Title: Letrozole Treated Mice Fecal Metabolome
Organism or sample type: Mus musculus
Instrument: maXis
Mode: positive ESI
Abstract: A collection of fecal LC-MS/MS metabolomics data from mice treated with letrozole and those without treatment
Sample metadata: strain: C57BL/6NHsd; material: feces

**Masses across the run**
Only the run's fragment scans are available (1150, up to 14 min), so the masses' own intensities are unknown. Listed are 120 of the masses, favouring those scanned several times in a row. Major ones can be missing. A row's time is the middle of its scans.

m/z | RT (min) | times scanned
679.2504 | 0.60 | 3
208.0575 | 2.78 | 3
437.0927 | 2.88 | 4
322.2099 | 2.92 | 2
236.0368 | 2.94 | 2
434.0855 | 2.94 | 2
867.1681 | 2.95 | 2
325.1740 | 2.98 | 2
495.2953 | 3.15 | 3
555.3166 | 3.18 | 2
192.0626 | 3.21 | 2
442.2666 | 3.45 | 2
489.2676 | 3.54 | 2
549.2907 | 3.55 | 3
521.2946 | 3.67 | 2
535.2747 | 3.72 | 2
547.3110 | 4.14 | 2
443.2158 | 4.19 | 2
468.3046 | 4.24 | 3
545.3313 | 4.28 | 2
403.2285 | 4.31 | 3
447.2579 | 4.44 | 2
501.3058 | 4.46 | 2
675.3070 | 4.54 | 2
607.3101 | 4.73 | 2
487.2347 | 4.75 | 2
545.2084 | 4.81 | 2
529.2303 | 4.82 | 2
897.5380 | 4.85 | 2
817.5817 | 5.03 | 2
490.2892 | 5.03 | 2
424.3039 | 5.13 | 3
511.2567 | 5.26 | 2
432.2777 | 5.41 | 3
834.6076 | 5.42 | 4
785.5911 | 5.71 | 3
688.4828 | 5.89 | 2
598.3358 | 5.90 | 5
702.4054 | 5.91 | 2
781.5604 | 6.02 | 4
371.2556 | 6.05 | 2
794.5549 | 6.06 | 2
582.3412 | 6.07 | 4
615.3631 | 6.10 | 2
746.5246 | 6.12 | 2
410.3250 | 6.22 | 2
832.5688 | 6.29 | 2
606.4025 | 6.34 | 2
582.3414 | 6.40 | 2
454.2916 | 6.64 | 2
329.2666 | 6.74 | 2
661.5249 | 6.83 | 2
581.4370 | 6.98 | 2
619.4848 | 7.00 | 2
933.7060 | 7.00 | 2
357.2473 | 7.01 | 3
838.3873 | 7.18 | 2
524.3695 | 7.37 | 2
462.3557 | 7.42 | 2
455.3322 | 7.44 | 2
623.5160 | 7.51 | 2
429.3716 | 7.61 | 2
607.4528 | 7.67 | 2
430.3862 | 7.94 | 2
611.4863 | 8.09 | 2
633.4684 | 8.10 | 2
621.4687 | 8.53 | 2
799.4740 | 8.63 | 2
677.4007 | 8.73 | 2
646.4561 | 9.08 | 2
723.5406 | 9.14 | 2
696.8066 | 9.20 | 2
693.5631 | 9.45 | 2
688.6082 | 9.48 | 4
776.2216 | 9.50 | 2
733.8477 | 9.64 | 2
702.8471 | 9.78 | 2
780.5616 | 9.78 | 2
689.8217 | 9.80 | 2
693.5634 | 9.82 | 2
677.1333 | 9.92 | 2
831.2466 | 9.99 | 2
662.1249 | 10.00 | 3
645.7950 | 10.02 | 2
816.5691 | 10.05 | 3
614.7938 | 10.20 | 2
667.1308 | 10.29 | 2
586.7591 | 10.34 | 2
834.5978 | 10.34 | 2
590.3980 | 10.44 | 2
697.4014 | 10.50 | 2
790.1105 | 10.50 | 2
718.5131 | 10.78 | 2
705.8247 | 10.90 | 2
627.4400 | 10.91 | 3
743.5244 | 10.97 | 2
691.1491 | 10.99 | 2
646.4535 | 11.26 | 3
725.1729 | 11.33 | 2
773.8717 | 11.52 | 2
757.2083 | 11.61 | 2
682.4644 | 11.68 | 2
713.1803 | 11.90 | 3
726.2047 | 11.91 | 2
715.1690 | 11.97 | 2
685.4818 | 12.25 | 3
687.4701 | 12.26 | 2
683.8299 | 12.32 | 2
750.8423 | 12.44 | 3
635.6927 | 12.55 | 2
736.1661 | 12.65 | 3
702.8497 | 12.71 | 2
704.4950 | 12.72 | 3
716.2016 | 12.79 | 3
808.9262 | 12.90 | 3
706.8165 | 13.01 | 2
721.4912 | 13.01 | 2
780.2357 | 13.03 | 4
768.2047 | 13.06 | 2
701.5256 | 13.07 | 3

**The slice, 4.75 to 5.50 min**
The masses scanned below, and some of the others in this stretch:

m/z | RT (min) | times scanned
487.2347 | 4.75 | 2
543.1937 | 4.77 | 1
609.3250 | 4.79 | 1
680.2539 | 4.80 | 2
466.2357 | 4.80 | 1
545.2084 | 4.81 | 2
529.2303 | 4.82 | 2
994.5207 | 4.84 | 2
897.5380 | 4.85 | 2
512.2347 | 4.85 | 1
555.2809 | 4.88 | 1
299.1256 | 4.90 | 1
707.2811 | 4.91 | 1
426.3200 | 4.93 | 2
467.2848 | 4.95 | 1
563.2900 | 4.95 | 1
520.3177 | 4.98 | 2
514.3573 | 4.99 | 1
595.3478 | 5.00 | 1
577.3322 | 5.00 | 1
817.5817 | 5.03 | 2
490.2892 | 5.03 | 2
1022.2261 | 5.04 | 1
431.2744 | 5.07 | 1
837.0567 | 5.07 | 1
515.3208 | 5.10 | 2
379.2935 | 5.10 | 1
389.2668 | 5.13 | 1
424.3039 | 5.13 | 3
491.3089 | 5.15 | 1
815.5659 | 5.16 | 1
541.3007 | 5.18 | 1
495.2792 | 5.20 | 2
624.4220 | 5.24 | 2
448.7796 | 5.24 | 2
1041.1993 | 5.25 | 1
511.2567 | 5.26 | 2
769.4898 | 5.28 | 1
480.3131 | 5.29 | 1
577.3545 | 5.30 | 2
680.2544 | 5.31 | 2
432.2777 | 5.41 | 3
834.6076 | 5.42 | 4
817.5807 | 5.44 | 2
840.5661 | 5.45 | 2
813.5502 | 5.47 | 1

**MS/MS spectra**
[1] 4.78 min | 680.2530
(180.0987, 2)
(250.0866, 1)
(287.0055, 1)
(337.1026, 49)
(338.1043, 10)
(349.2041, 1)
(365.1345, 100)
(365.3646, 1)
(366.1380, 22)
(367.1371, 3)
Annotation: Ranked ion formulas (unconfirmed): C32H42NO15+, score 0.40. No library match.

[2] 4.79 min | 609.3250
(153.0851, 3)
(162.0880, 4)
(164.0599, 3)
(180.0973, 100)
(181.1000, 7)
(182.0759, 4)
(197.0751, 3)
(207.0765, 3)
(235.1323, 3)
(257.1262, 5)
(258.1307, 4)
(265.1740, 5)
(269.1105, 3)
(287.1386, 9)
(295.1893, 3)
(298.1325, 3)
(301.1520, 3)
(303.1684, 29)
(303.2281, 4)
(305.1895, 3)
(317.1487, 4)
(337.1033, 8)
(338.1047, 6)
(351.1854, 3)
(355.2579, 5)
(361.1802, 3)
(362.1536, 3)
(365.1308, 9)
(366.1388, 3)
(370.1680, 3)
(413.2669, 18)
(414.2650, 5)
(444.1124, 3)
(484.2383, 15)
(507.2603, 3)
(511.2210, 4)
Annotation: Likely formula C33H44N4O7 ([M+H]+, ion C33H45N4O7+). Confidence 0.81. Class: Tetrapyrroles and derivatives. A better scan would help confirm this.
Possible structures for C33H44N4O7 [M+H]+ (probability):
  0.25 CCC1=C(C)C(Cc2[nH]c(Cc3[nH]c(CC4NC(=O)C(C)=C4CCO)c(C)c3CCC(=O)O)c(CCC(=O)O)c2C)NC1=O
  0.03 CC=C1C(=O)NC(Cc2[nH]c(Cc3[nH]c(=CC4NC(=O)C(C)C4CC)c(=CO)c3CCC(=O)O)c(CCC(=O)O)c2C)C1C
  0.03 CCC1C(=O)NC(Cc2[nH]c(Cc3[nH]c(C=C4NC(=O)C(C)C4CC)c(C)c3CCC(=O)O)c(CCC(=O)O)c2C)C1=CO
  0.69 none of these
Annotated peaks:
  257.1262 C15H17N2O2+
  265.1740 C11H25N2O5+
  303.1684 C17H23N2O3+
  337.1033 C20H17O5+
  365.1308 C17H21N2O7+
  484.2383 C26H34N3O6+

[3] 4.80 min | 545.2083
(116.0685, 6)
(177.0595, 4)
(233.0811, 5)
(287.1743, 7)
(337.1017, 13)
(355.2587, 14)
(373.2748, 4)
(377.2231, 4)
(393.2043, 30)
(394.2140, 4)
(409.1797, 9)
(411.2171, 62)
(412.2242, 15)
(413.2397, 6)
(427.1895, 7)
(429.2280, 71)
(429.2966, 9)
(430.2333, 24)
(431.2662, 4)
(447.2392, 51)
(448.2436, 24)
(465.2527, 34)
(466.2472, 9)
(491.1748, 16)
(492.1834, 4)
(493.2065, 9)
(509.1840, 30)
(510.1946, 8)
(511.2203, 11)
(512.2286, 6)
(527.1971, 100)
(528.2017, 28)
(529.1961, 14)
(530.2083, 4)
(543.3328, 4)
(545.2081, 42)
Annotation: Losses from the precursor: 2 H2O to 509.1840, 3 H2O to 491.1748. Low-mass fragments fit 116.0685 C5H10NO2+. No formula scored well. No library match.

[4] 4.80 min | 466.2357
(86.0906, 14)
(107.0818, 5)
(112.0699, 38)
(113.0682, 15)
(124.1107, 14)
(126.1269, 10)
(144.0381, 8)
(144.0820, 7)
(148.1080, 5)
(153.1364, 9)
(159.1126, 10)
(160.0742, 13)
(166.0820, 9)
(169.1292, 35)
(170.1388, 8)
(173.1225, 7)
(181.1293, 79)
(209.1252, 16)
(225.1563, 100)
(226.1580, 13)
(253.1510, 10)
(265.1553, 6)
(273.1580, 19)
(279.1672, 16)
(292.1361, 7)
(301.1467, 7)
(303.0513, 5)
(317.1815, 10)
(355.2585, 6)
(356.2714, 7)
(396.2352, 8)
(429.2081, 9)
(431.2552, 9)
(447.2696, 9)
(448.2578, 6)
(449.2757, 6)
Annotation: Likely formula C23H35N3O5S ([M+H]+, ion C23H36N3O5S+).

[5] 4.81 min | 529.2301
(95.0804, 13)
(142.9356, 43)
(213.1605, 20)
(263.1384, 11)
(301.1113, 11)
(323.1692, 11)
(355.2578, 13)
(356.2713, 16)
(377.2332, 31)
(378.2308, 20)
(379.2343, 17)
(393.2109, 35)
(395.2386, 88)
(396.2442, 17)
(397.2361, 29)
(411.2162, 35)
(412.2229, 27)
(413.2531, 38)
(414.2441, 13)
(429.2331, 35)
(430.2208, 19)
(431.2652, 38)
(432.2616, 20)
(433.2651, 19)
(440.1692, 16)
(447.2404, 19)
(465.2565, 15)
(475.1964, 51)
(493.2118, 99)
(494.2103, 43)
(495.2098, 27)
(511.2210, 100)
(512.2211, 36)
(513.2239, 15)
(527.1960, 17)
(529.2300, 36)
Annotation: Losses from the precursor: 3 H2O to 475.1964. No formula scored well. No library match.

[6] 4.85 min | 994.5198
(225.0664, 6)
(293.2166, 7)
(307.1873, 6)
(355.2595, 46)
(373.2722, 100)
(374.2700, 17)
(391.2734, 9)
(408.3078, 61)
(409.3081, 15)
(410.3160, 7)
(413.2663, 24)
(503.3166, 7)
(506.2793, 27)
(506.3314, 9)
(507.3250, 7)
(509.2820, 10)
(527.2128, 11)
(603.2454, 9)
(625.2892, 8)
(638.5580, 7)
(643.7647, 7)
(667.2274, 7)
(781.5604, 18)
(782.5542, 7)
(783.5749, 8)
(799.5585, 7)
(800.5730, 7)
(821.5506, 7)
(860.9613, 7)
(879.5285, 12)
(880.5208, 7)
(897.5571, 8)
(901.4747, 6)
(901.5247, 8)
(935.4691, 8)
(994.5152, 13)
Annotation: Best ion formula, uncertain: C47H80NO21+. Confidence 0.53.
Annotated peaks:
  307.1873 C18H27O4+
  355.2595 C24H35O2+
  408.3078 C24H42NO4+
  409.3081 C28H41O2+
  503.3166 C26H47O9+
  506.2793 C38H36N+
  507.3250 C29H47O7+
  509.2820 C31H41O6+
  880.5208 C43H78NO17+
  901.4747 C45H73O18+ (loss of C2H7NO3)
  935.4691 C45H75O20+ (loss of C2H5NO)
  994.5152 C47H80NO21+ precursor

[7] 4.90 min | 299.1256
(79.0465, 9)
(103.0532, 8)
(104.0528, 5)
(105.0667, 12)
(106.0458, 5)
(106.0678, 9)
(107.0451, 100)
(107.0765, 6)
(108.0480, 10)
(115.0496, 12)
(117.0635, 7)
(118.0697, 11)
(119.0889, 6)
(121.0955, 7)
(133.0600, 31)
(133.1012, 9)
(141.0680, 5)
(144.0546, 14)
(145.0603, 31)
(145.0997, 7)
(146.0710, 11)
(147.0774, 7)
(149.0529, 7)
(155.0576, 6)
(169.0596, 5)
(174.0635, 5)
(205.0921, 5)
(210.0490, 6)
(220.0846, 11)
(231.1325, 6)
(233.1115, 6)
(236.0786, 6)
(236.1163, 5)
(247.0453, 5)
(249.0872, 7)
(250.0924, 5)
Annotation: Best ion formula, uncertain: C18H19O4+. Some main peaks are unassigned, so the spectrum may be mixed.

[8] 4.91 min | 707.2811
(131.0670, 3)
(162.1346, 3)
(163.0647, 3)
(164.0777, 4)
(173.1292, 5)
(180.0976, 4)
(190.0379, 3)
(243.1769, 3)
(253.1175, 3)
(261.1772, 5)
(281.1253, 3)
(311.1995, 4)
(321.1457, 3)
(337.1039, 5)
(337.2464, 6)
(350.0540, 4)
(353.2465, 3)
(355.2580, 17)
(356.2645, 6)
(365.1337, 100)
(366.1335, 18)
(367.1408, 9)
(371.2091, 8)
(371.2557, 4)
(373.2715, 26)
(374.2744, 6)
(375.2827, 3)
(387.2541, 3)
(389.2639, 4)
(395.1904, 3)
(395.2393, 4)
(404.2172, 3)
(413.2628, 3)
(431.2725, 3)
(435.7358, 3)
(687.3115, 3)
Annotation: [2M+Na]+ of C20H22O5; a weak lead is Di(propylene glycol) dibenzoate, CC(COCC(C)OC(=O)c1ccccc1)OC(=O)c1ccccc1 or something close to it. This ion alone may not settle the call. Confidence 0.52.
Annotated peaks:
  337.1039 C20H17O5+
  337.2464 C22H34NaO+
  373.2715 C24H37O3+

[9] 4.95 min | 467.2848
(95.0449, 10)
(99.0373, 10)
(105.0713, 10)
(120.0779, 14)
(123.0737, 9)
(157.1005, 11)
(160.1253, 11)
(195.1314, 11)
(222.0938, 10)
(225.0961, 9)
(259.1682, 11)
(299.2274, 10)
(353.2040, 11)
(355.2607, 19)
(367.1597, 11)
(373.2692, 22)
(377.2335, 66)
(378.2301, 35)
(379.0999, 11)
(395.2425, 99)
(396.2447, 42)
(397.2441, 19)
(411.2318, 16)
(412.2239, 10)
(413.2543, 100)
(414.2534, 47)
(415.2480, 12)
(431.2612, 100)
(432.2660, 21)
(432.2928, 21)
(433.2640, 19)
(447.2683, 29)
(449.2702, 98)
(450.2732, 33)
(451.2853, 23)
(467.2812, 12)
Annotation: Losses from the precursor: H2O to 449.2702, 2 H2O to 431.2612. Low-mass fragments fit 157.1005 C12H13+. No formula scored well. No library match.

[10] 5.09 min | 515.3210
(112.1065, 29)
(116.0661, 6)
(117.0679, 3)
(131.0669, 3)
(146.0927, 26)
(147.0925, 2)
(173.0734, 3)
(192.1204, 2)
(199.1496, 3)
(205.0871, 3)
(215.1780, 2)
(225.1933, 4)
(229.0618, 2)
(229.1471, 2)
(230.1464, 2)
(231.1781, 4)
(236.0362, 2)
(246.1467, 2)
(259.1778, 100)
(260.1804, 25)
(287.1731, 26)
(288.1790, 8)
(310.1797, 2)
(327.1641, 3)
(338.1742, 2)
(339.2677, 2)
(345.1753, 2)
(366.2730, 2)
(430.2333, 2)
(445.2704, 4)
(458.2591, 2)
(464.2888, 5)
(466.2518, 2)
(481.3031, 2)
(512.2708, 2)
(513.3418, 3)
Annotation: Likely formula C28H42N4O5 ([M+H]+, ion C28H43N4O5+). Confidence 0.82. Class: Carboxylic acids and derivatives.
Annotated peaks:
  225.1933 C13H25N2O+
  259.1778 C16H23N2O+
  287.1731 C17H23N2O2+

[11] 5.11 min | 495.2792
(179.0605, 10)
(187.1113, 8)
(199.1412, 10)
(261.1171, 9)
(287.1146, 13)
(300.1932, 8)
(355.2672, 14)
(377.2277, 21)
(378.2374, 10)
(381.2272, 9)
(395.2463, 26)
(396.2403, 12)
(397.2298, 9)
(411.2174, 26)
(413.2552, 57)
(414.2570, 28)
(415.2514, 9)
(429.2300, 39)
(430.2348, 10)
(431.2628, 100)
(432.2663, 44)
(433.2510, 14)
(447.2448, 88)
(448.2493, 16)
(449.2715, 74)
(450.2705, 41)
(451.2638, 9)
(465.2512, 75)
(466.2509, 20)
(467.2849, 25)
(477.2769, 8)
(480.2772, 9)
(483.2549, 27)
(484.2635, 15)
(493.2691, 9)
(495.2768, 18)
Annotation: Losses from the precursor: CH2O2 to 449.2715. Ranked ion formulas (unconfirmed): C24H39N4O7+, score 0.25. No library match.

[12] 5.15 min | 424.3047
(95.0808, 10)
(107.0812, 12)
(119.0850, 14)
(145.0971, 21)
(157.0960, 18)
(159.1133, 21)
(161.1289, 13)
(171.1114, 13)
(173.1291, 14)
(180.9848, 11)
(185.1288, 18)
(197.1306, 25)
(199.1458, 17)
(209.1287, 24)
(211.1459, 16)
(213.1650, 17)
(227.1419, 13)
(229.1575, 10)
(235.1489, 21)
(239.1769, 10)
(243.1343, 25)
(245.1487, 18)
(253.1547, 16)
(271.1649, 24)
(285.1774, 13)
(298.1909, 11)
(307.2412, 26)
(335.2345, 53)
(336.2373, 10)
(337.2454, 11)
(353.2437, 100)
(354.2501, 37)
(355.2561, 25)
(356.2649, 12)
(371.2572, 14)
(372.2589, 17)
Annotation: Likely 3-alpha-7-beta-12-keto, CC(CCC(=O)O)C1CCC2C3C(O)CC4CC(O)CCC4(C)C3CC(=O)C12C (C24H38O5, [M+NH4]+).

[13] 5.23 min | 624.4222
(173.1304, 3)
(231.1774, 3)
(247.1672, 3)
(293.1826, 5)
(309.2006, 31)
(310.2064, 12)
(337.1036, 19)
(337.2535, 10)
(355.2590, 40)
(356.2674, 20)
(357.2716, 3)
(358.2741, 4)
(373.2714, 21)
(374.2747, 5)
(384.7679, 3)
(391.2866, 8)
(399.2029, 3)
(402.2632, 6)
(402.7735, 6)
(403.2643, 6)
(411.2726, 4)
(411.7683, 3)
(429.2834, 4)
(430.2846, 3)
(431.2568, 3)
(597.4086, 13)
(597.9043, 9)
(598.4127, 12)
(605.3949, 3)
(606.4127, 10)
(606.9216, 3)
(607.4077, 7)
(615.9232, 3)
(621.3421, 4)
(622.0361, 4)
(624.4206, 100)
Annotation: Losses from the precursor: HCN to 597.4086. Low-mass fragments fit 173.1304 C13H17+. No formula scored well. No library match.

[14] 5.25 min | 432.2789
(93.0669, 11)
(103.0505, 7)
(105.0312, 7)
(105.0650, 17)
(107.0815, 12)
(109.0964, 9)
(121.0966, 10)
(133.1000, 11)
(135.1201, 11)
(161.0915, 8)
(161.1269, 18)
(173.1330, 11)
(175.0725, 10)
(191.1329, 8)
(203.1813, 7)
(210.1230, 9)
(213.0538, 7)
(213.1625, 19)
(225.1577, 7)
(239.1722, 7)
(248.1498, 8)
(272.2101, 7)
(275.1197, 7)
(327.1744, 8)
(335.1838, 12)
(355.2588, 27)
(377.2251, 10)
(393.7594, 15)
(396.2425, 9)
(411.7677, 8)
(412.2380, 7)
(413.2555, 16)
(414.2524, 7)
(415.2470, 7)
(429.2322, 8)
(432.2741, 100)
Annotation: Losses from the precursor: NH3 to 415.2470. Low-mass fragments fit 133.1000 C10H13+. No formula scored well. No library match.

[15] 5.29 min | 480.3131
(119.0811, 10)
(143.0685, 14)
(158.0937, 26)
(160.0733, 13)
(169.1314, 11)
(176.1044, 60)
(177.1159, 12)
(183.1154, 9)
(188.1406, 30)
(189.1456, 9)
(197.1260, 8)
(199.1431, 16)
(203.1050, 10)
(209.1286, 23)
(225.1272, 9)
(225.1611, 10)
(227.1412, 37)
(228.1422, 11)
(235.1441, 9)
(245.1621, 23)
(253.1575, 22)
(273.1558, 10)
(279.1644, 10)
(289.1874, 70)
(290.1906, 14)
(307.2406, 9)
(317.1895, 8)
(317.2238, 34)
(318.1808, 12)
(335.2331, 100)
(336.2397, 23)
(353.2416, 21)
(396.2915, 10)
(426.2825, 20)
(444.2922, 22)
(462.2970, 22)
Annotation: Best ion formula, uncertain: C27H46NO4S+. Confidence 0.80.
Annotated peaks:
  143.0685 C7H11O3+
  158.0937 C11H12N+
  160.0733 C10H10NO+
  176.1044 C11H14NO+
  183.1154 C14H15+
  188.1406 C13H18N+
  203.1050 C13H15O2+
  225.1272 C13H21OS+
  225.1611 C17H21+
  227.1412 C16H19O+
  235.1441 C18H19+
  307.2406 C20H35S+
  317.1895 C20H29OS+
  317.2238 C24H29+
  335.2331 C24H31O+
  336.2397 C24H32O+•
  353.2416 C24H33O2+
  462.2970 C27H44NO3S+ (loss of H2O)

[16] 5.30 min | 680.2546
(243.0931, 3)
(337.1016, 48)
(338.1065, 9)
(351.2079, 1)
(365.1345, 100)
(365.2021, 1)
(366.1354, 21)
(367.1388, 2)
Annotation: Ranked ion formulas (unconfirmed): C32H42NO15+, score 0.26. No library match.

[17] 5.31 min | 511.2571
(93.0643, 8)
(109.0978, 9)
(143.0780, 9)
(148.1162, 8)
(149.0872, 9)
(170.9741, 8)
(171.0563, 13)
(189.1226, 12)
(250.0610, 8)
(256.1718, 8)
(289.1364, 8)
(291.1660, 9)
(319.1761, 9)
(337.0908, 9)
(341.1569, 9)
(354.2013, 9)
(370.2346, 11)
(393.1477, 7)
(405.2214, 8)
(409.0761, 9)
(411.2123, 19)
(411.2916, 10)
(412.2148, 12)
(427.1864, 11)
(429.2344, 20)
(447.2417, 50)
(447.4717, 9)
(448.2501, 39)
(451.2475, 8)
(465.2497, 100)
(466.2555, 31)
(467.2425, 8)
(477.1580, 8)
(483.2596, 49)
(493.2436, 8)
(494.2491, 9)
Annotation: Losses from the precursor: CO to 483.2596, CH2O2 to 465.2497, C2H8NO4P to 370.2346. Ranked ion formulas (unconfirmed): C24H39N4O6S+, score 0.15. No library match.

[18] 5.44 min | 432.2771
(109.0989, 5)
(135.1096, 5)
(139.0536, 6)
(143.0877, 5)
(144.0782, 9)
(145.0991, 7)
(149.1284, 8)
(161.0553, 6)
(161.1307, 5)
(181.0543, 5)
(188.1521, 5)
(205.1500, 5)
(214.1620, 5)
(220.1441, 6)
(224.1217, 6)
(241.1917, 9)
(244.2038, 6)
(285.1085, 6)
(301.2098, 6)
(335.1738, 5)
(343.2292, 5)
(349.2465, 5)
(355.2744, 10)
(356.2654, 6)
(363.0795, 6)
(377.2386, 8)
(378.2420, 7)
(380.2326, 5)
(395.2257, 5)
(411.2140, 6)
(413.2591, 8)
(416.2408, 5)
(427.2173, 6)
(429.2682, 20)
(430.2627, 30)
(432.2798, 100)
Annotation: Losses from the precursor: 3 H2O to 378.2420. Low-mass fragments fit 161.1307 C12H17+, 145.0991 C11H13+. No formula scored well. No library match.

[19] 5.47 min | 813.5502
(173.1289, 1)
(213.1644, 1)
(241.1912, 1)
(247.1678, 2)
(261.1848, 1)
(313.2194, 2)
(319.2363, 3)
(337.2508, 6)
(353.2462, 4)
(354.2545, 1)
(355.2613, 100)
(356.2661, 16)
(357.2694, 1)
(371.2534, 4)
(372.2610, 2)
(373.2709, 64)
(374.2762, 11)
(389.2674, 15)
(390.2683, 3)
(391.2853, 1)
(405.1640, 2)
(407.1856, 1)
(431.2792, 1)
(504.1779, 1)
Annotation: Best ion formula, uncertain: C48H77O10+. This ion alone may not settle the call. Confidence 0.83.
Annotated peaks:
  337.2508 C24H33O+
  355.2613 C24H35O2+
  371.2534 C24H35O3+
  373.2709 C24H37O3+

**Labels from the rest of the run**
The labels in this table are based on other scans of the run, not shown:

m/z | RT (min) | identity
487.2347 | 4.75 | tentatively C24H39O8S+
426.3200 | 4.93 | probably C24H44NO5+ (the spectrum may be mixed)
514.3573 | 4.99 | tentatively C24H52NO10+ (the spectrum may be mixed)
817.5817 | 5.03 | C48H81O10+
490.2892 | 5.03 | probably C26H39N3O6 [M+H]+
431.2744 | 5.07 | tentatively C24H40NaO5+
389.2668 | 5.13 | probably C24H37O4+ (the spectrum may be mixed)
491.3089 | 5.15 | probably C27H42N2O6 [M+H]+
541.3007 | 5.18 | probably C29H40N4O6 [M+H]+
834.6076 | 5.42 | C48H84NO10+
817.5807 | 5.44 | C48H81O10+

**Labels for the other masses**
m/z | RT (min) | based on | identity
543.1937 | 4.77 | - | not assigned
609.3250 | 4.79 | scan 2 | probably C33H44N4O7 [M+H]+
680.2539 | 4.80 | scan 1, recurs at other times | not assigned (perhaps background, or a peak's tail)
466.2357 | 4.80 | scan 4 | probably C23H35N3O5S [M+H]+
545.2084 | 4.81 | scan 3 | not assigned
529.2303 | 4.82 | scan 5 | not assigned
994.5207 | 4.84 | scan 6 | tentatively C47H80NO21+
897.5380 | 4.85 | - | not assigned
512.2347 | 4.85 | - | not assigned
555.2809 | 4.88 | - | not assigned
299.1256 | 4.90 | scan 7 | tentatively C18H19O4+ (the spectrum may be mixed)
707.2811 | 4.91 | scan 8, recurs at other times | tentatively Di(propylene glycol) dibenzoate or an isomer, C20H22O5 [2M+Na]+, usually a lab contaminant (perhaps background, or a peak's tail)
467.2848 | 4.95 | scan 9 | not assigned
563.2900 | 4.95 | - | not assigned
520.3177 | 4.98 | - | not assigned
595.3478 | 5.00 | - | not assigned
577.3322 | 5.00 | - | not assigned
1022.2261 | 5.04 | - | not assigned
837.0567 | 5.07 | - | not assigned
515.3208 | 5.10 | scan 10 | probably C28H42N4O5 [M+H]+
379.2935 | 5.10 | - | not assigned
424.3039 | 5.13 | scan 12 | likely 3-alpha-7-beta-12-keto, C24H38O5 [M+NH4]+
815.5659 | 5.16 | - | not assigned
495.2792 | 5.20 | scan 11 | not assigned
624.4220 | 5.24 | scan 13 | not assigned
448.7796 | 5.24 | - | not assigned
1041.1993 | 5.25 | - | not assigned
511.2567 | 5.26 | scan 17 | not assigned
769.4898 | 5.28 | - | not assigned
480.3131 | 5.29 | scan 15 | tentatively C27H46NO4S+
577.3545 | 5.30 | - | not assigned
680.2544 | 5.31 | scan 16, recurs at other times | not assigned (perhaps background, or a peak's tail)
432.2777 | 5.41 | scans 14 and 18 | not assigned
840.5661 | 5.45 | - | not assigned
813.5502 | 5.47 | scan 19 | tentatively C48H77O10+